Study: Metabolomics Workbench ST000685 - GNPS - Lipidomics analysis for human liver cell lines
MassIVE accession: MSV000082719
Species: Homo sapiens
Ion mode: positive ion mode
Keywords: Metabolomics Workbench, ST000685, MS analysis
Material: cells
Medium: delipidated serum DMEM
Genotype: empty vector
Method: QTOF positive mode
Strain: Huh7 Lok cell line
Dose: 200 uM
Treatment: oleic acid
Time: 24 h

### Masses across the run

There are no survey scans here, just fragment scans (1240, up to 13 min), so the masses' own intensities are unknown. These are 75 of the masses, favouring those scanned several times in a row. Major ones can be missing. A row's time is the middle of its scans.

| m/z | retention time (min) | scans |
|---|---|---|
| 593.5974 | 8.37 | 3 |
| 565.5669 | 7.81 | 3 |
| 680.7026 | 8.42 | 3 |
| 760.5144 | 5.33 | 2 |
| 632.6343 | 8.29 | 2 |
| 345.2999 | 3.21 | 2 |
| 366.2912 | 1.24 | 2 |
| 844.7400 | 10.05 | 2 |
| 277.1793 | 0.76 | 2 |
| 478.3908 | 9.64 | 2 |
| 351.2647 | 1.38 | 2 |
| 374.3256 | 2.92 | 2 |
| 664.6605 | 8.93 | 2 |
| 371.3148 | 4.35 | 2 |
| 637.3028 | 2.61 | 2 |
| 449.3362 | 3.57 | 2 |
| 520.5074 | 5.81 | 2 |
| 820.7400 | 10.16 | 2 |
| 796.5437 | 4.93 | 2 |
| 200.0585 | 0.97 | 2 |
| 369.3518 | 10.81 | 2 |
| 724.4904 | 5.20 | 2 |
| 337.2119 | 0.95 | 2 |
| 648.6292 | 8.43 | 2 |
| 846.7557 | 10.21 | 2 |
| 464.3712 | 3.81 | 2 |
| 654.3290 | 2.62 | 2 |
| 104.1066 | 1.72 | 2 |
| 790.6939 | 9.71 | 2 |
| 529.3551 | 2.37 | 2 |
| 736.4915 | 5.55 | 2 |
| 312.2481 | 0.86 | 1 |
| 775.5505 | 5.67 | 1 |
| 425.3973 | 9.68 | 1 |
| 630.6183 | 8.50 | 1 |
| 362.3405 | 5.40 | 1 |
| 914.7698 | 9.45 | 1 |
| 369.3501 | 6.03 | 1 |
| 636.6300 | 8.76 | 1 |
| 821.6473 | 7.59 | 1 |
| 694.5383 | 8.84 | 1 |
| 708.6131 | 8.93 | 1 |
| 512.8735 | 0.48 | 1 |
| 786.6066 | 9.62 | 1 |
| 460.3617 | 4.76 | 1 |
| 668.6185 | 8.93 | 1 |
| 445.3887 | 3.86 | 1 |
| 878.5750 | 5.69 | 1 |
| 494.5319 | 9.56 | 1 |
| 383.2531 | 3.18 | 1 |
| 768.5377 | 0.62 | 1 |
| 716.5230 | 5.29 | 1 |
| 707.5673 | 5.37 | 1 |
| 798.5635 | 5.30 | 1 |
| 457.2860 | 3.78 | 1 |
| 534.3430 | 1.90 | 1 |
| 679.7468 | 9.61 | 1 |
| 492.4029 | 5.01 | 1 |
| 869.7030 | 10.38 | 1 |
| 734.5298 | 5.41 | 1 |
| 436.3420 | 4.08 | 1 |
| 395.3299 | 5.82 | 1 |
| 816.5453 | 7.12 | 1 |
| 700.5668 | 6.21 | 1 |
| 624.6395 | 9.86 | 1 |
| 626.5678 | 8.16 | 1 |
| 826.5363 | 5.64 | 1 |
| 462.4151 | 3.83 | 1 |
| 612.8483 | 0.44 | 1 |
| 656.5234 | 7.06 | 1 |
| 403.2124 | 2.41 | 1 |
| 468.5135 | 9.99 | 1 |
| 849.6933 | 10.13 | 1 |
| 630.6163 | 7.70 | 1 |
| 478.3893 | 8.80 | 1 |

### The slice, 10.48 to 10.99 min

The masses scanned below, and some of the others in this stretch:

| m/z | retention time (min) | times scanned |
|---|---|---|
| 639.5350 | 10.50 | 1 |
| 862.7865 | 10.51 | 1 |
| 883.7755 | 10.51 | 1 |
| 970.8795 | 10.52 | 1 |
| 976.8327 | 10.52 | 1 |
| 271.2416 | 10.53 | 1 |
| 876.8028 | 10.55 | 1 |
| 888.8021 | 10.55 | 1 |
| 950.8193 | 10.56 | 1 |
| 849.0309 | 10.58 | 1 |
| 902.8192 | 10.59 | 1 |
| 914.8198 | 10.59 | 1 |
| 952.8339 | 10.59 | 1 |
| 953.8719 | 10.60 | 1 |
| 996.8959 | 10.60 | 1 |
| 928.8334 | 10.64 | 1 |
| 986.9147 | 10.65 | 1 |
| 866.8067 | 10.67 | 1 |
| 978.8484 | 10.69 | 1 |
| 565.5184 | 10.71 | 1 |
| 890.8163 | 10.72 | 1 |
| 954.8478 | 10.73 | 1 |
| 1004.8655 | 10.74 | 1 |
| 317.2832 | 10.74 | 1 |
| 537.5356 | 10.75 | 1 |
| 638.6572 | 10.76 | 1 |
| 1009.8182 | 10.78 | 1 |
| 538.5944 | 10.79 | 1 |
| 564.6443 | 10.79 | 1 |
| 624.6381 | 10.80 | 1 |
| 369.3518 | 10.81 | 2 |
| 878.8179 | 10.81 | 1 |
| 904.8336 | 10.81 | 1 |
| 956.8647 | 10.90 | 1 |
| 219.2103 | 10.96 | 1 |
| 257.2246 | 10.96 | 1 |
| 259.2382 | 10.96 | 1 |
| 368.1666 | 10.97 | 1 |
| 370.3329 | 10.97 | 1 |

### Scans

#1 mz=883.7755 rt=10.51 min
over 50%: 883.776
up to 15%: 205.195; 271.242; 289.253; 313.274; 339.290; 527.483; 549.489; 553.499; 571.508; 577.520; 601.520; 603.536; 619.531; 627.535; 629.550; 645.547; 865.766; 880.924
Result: C57H103O6+; most likely C57H102O6 as [M+H]+. No structure assigned. Class: Glycerolipids.
Peak formulas, by exact mass: 883.776 = C57H103O6+ precursor; 865.766 = C57H101O5+; 645.547 = C41H73O5+; 629.550 = C41H73O4+; 627.535 = C41H71O4+; 619.531 = C39H71O5+; 603.536 = C39H71O4+; 601.520 = C39H69O4+; 577.520 = C37H69O4+; 571.508 = C38H67O3+; 553.499 = C38H65O2+; 549.489 = C35H65O4+; 527.483 = C36H63O2+; 339.290 = C21H39O3+; 313.274 = C19H37O3+; 289.253 = C20H33O+; 271.242 = C20H31+; 205.195 = C15H25+

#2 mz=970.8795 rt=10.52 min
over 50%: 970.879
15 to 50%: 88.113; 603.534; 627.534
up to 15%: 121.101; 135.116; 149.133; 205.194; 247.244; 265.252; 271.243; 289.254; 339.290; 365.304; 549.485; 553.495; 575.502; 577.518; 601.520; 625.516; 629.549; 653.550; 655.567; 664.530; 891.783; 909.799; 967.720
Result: Composition C62H116NO6+; not identified further. Class: Glycerolipids.
Peak formulas, by exact mass: 970.879 = C62H116NO6+ precursor; 655.567 = C43H75O4+; 629.549 = C41H73O4+; 627.534 = C41H71O4+; 603.534 = C39H71O4+; 601.520 = C39H69O4+; 577.518 = C37H69O4+; 575.502 = C37H67O4+; 549.485 = C35H65O4+; 339.290 = C21H39O3+; 289.254 = C20H33O+; 271.243 = C20H31+; 265.252 = C18H33O+; 205.194 = C15H25+

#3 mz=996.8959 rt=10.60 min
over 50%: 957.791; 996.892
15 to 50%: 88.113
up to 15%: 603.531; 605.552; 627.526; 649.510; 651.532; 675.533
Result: Ion formula probably C64H118NO6+. A better scan would help confirm this.

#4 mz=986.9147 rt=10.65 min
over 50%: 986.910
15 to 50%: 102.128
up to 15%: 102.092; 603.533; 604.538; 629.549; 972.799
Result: Ion formula probably C63H120NO6+.
Peak formulas, by exact mass: 986.910 = C63H120NO6+ precursor; 629.549 = C41H73O4+; 603.533 = C39H71O4+

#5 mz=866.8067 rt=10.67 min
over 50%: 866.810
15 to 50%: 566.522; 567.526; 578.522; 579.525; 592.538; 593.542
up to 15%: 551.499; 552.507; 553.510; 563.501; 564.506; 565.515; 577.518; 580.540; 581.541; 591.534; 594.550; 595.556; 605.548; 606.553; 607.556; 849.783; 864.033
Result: Ion formula probably C54H106NO6+. What was isolated is the M+2 isotope of that ion.

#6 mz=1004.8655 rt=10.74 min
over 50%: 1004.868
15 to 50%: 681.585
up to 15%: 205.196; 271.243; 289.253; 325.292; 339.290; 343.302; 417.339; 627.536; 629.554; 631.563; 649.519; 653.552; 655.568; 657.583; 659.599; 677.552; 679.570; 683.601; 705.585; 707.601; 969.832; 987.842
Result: [M+NH4]+ of TG 62:8, C65H110O6 (rule-based lipid annotation).
Peak formulas, by exact mass: 1004.868 = C65H114NO6+ precursor; 987.842 = C65H111O6+; 969.832 = C65H109O5+; 705.585 = C47H77O4+; 683.601 = C45H79O4+; 681.585 = C45H77O4+; 679.570 = C45H75O4+; 659.599 = C43H79O4+; 657.583 = C43H77O4+; 655.568 = C43H75O4+; 653.552 = C43H73O4+; 631.563 = C41H75O4+; 629.554 = C41H73O4+; 627.536 = C41H71O4+; 339.290 = C21H39O3+; 289.253 = C20H33O+; 271.243 = C20H31+; 205.196 = C15H25+

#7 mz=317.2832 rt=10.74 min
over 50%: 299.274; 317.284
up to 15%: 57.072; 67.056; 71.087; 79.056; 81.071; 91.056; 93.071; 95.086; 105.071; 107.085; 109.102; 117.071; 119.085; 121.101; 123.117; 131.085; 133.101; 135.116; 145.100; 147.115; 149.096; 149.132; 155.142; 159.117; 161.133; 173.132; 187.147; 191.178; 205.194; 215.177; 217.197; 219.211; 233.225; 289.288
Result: Composition C22H37O+; not identified further. Class: Fatty Acyls.
Peak formulas, by exact mass: 317.284 = C22H37O+ precursor; 299.274 = C22H35+; 289.288 = C21H37+; 233.225 = C17H29+; 219.211 = C16H27+; 205.194 = C15H25+; 187.147 = C14H19+; 173.132 = C13H17+; 159.117 = C12H15+; 155.142 = C10H19O+; 149.132 = C11H17+; 149.096 = C10H13O+; 147.115 = C11H15+; 145.100 = C11H13+; 135.116 = C10H15+; 133.101 = C10H13+; 131.085 = C10H11+; 121.101 = C9H13+; 119.085 = C9H11+; 107.085 = C8H11+; 105.071 = C8H9+; 95.086 = C7H11+; 93.071 = C7H9+; 81.071 = C6H9+

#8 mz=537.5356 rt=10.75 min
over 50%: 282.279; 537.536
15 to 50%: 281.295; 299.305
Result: [M+H]+ of C34H68N2O2; a weak lead is N-[2-(hexadecanoylamino)ethyl]hexadecanamide, CCCCCCCCCCCCCCCC(=O)NCCNC(=O)CCCCCCCCCCCCCCC or something close to it. Class: Fatty Acyls.
Structure candidates for C34H68N2O2 [M+H]+, most likely first: N-[2-(hexadecanoylamino)ethyl]hexadecanamide, CCCCCCCCCCCCCCCC(=O)NCCNC(=O)CCCCCCCCCCCCCCC (42%); 2-hexyl-N-[2-(2-hexyldecanoylamino)ethyl]decanamide, CCCCCCCCC(CCCCCC)C(=O)NCCNC(=O)C(CCCCCC)CCCCCCCC (4%); something else (54%)
Peak formulas, by exact mass: 537.536 = C34H69N2O2+ precursor; 299.305 = C18H39N2O+; 282.279 = C18H36NO+; 281.295 = C18H37N2+

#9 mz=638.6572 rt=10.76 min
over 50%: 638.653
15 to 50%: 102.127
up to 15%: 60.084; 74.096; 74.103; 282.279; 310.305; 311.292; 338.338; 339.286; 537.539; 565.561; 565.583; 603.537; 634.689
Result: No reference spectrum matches. Formula candidates: C45H84N+, score 0.50. Low-mass fragments fit 102.127 C6H16N+, 74.096 C4H12N+.

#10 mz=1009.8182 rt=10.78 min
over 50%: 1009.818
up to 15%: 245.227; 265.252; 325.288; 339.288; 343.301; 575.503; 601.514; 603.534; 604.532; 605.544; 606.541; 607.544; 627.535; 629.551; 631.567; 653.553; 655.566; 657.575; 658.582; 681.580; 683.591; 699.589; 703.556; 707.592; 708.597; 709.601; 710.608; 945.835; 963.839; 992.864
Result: Appears at about the same time as scan 6, and together they fit one molecule, C65H110O6, as [M+NH4]+ there and [M+Na]+ here. The ion is then C65H110NaO6+.
Peak formulas, by exact mass: 1009.818 = C65H110NaO6+ precursor; 653.553 = C43H73O4+; 605.544 = C37H74NaO4+; 343.301 = C24H39O+; 265.252 = C18H33O+; 245.227 = C18H29+

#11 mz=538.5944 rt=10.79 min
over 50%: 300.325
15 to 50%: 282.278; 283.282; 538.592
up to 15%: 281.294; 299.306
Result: Ion formula probably C36H76NO+.
Peak formulas, by exact mass: 538.592 = C36H76NO+ precursor; 300.325 = C19H42NO+

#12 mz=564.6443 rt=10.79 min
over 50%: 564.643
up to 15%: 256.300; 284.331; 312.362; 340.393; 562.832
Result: Composition C39H82N+; not identified further.

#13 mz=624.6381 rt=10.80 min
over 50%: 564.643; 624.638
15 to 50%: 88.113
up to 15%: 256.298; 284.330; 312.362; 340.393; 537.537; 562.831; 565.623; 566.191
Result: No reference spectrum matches. Formula candidates: C39H82N3O2+, score 0.19. Low-mass fragments fit 88.113 C5H14N+.

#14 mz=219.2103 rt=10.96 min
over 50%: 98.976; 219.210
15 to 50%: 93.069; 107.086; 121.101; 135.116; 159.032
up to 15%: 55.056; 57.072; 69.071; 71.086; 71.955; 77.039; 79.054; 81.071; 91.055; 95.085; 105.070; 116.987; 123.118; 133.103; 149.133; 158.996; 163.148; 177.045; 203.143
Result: Ion formula probably C16H27+.

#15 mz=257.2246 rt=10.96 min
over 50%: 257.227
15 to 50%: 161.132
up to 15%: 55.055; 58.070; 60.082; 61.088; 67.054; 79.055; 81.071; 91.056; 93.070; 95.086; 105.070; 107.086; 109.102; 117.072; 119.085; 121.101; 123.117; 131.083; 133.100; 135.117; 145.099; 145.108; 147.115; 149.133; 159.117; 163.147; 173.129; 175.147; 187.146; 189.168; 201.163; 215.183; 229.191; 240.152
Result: Composition C19H29+; not identified further. Class: Steroids and steroid derivatives.
Structure candidates, most likely first: Androstane-3,17-diol, CC12CCC3C(CCC4CC(O)CCC43C)C1CCC2O as [M+H-2H2O]+ (17%); CC12CCCC1C1CC=C3CC(O)CCC3(C)C1CC2 as [M+H-H2O]+ (9%); CC12CCCC=C1CCC1C2CCC2(C)C(O)CCC12 as [M+H-H2O]+ (9%); something else (65%)
Peak formulas, by exact mass: 257.227 = C19H29+ precursor; 201.163 = C15H21+; 175.147 = C13H19+; 163.147 = C12H19+; 161.132 = C12H17+; 159.117 = C12H15+; 149.133 = C11H17+; 147.115 = C11H15+; 135.117 = C10H15+; 133.100 = C10H13+; 123.117 = C9H15+; 121.101 = C9H13+; 119.085 = C9H11+; 109.102 = C8H13+; 107.086 = C8H11+; 105.070 = C8H9+; 95.086 = C7H11+; 93.070 = C7H9+; 81.071 = C6H9+; 79.055 = C6H7+; 67.054 = C5H7+; 55.055 = C4H7+

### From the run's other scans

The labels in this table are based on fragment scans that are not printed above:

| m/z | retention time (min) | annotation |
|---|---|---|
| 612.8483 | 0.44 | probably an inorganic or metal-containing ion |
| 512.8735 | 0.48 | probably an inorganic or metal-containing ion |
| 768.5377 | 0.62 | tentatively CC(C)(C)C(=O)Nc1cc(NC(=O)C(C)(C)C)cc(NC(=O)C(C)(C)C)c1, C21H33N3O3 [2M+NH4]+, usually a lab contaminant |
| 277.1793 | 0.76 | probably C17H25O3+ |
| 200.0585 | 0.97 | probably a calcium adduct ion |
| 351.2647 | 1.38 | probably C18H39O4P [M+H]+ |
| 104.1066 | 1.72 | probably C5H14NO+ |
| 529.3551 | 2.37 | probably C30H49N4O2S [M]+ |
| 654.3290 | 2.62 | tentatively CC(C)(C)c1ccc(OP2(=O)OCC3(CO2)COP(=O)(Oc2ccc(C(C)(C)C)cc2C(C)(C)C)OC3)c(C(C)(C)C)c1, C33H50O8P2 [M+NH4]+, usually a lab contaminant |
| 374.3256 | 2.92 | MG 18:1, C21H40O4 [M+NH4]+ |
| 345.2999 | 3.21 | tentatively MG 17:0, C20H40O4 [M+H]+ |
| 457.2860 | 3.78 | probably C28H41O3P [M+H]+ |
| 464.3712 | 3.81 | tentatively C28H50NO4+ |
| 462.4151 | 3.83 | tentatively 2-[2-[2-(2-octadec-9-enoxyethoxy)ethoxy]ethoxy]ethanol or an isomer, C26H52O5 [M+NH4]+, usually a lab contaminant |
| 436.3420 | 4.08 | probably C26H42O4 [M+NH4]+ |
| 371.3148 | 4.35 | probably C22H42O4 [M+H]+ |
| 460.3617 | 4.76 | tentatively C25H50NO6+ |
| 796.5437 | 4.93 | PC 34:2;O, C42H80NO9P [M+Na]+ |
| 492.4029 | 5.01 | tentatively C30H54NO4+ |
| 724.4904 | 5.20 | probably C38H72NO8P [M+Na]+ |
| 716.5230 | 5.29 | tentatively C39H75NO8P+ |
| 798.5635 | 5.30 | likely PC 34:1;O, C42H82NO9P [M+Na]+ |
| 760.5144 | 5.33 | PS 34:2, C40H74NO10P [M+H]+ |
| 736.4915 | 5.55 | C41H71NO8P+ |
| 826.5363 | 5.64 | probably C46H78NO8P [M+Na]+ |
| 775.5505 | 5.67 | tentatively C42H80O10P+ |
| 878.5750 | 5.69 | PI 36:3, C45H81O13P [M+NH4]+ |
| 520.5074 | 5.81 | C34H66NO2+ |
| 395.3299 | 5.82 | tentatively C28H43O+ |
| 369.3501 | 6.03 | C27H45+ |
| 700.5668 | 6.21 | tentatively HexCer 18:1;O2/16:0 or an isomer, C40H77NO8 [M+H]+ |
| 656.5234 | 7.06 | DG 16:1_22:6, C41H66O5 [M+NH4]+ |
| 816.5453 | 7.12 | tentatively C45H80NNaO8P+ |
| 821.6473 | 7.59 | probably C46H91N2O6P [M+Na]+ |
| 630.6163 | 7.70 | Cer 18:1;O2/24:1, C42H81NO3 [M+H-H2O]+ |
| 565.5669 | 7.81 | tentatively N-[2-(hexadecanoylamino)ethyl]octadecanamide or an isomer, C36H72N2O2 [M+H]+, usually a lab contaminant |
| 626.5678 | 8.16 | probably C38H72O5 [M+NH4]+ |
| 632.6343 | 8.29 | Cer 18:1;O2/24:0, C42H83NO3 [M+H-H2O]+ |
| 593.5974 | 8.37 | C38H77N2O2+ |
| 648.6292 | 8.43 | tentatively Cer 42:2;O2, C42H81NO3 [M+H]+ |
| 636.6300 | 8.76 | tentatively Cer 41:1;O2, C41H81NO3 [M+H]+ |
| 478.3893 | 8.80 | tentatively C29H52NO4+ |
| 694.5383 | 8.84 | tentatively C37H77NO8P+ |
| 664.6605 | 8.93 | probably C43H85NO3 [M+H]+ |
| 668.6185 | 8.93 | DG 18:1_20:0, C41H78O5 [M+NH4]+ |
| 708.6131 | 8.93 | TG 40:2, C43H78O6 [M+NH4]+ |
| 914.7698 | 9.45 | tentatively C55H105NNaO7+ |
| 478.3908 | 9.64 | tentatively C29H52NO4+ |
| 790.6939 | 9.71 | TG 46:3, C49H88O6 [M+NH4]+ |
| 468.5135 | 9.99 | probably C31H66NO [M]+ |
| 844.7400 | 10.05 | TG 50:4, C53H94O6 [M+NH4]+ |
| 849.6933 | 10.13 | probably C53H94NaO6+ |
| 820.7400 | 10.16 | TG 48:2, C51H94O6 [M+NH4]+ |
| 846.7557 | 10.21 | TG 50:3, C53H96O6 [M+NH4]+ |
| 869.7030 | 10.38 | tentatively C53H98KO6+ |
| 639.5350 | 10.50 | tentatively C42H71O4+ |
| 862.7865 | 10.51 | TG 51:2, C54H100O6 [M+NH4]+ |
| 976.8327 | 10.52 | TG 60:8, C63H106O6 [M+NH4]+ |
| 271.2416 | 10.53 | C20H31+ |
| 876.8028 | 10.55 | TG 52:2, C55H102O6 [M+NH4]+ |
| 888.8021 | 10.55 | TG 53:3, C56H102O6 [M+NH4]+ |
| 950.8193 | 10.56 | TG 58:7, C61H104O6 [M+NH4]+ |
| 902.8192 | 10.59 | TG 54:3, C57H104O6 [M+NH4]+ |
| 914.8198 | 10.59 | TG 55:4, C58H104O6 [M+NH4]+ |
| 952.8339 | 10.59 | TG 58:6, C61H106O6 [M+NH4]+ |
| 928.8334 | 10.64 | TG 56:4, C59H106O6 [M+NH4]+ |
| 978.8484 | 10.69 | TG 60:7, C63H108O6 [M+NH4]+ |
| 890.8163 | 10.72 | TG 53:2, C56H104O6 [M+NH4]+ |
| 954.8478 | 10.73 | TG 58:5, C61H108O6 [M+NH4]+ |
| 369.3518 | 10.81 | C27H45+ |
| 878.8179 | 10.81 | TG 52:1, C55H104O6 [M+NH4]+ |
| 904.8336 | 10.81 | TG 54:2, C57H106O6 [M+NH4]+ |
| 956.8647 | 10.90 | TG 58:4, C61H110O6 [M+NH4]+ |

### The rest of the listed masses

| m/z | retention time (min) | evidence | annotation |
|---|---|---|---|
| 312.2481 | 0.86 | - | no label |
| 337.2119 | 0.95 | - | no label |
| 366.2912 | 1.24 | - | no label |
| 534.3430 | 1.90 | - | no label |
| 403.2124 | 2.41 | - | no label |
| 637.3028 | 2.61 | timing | probably [M+H]+ of the molecule that gives 654.3290 (C33H50O8P2), usually a lab contaminant |
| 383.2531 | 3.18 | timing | probably [M+K]+ of the molecule that gives 345.2999 (tentatively MG 17:0) |
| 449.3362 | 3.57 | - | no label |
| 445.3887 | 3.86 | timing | probably [M+H]+ of the molecule that gives 462.4151 (C26H52O5), usually a lab contaminant |
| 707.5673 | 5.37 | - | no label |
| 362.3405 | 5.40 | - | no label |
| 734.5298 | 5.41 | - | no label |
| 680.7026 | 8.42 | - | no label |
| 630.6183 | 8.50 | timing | probably [M+H-H2O]+ of the molecule that gives 648.6292 (tentatively Cer 42:2;O2) |
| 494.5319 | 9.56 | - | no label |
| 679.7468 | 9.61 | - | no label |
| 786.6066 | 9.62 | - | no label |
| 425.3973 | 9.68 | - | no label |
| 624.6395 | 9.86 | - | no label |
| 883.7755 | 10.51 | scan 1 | probably C57H102O6 [M+H]+ |
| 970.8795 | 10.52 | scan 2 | C62H116NO6+ |
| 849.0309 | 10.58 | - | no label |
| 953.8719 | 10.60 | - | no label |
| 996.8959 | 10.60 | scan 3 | tentatively C64H118NO6+ |
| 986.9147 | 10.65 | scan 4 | tentatively C63H120NO6+ |
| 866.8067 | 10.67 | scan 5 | perhaps an isotope peak of C54H106NO6+ |
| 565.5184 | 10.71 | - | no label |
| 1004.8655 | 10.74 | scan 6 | TG 62:8, C65H110O6 [M+NH4]+ |
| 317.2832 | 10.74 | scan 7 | C22H37O+ |
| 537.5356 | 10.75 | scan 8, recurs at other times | tentatively N-[2-(hexadecanoylamino)ethyl]hexadecanamide or an isomer, C34H68N2O2 [M+H]+, usually a lab contaminant (perhaps background, or a peak's tail) |
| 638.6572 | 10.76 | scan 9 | no label |
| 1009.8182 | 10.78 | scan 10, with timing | probably [M+Na]+ of the molecule that gives 1004.8655 (TG 62:8) |
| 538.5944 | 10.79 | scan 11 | tentatively C36H76NO+ |
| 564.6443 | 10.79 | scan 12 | probably C39H82N+ |
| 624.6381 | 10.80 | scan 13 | no label |
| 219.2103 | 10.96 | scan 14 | tentatively C16H27+ |
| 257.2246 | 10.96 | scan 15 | C19H29+ |
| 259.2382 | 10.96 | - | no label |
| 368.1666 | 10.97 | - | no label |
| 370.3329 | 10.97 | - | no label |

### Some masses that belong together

- At 2.62 min, 2 masses probably come from one molecule, tentatively CC(C)(C)c1ccc(OP2(=O)OCC3(CO2)COP(=O)(Oc2ccc(C(C)(C)C)cc2C(C)(C)C)OC3)c(C(C)(C)C)c1 (C33H50O8P2), usually a lab contaminant: 654.3290 [M+NH4]+ and 637.3028 [M+H]+.
- At 3.21 min, 2 masses probably come from one molecule, tentatively MG 17:0 (C20H40O4): 345.2999 [M+H]+ and 383.2531 [M+K]+.
- At 3.83 min, 2 masses probably come from one molecule, tentatively 2-[2-[2-(2-octadec-9-enoxyethoxy)ethoxy]ethoxy]ethanol or an isomer (C26H52O5), usually a lab contaminant: 462.4151 [M+NH4]+ and 445.3887 [M+H]+.
- At 8.43 min, 2 masses probably come from one molecule, tentatively Cer 42:2;O2 (C42H81NO3): 648.6292 [M+H]+ and 630.6183 [M+H-H2O]+.
- At 10.74 min, 2 masses probably come from one molecule, TG 62:8 (C65H110O6): 1004.8655 [M+NH4]+ and 1009.8182 [M+Na]+.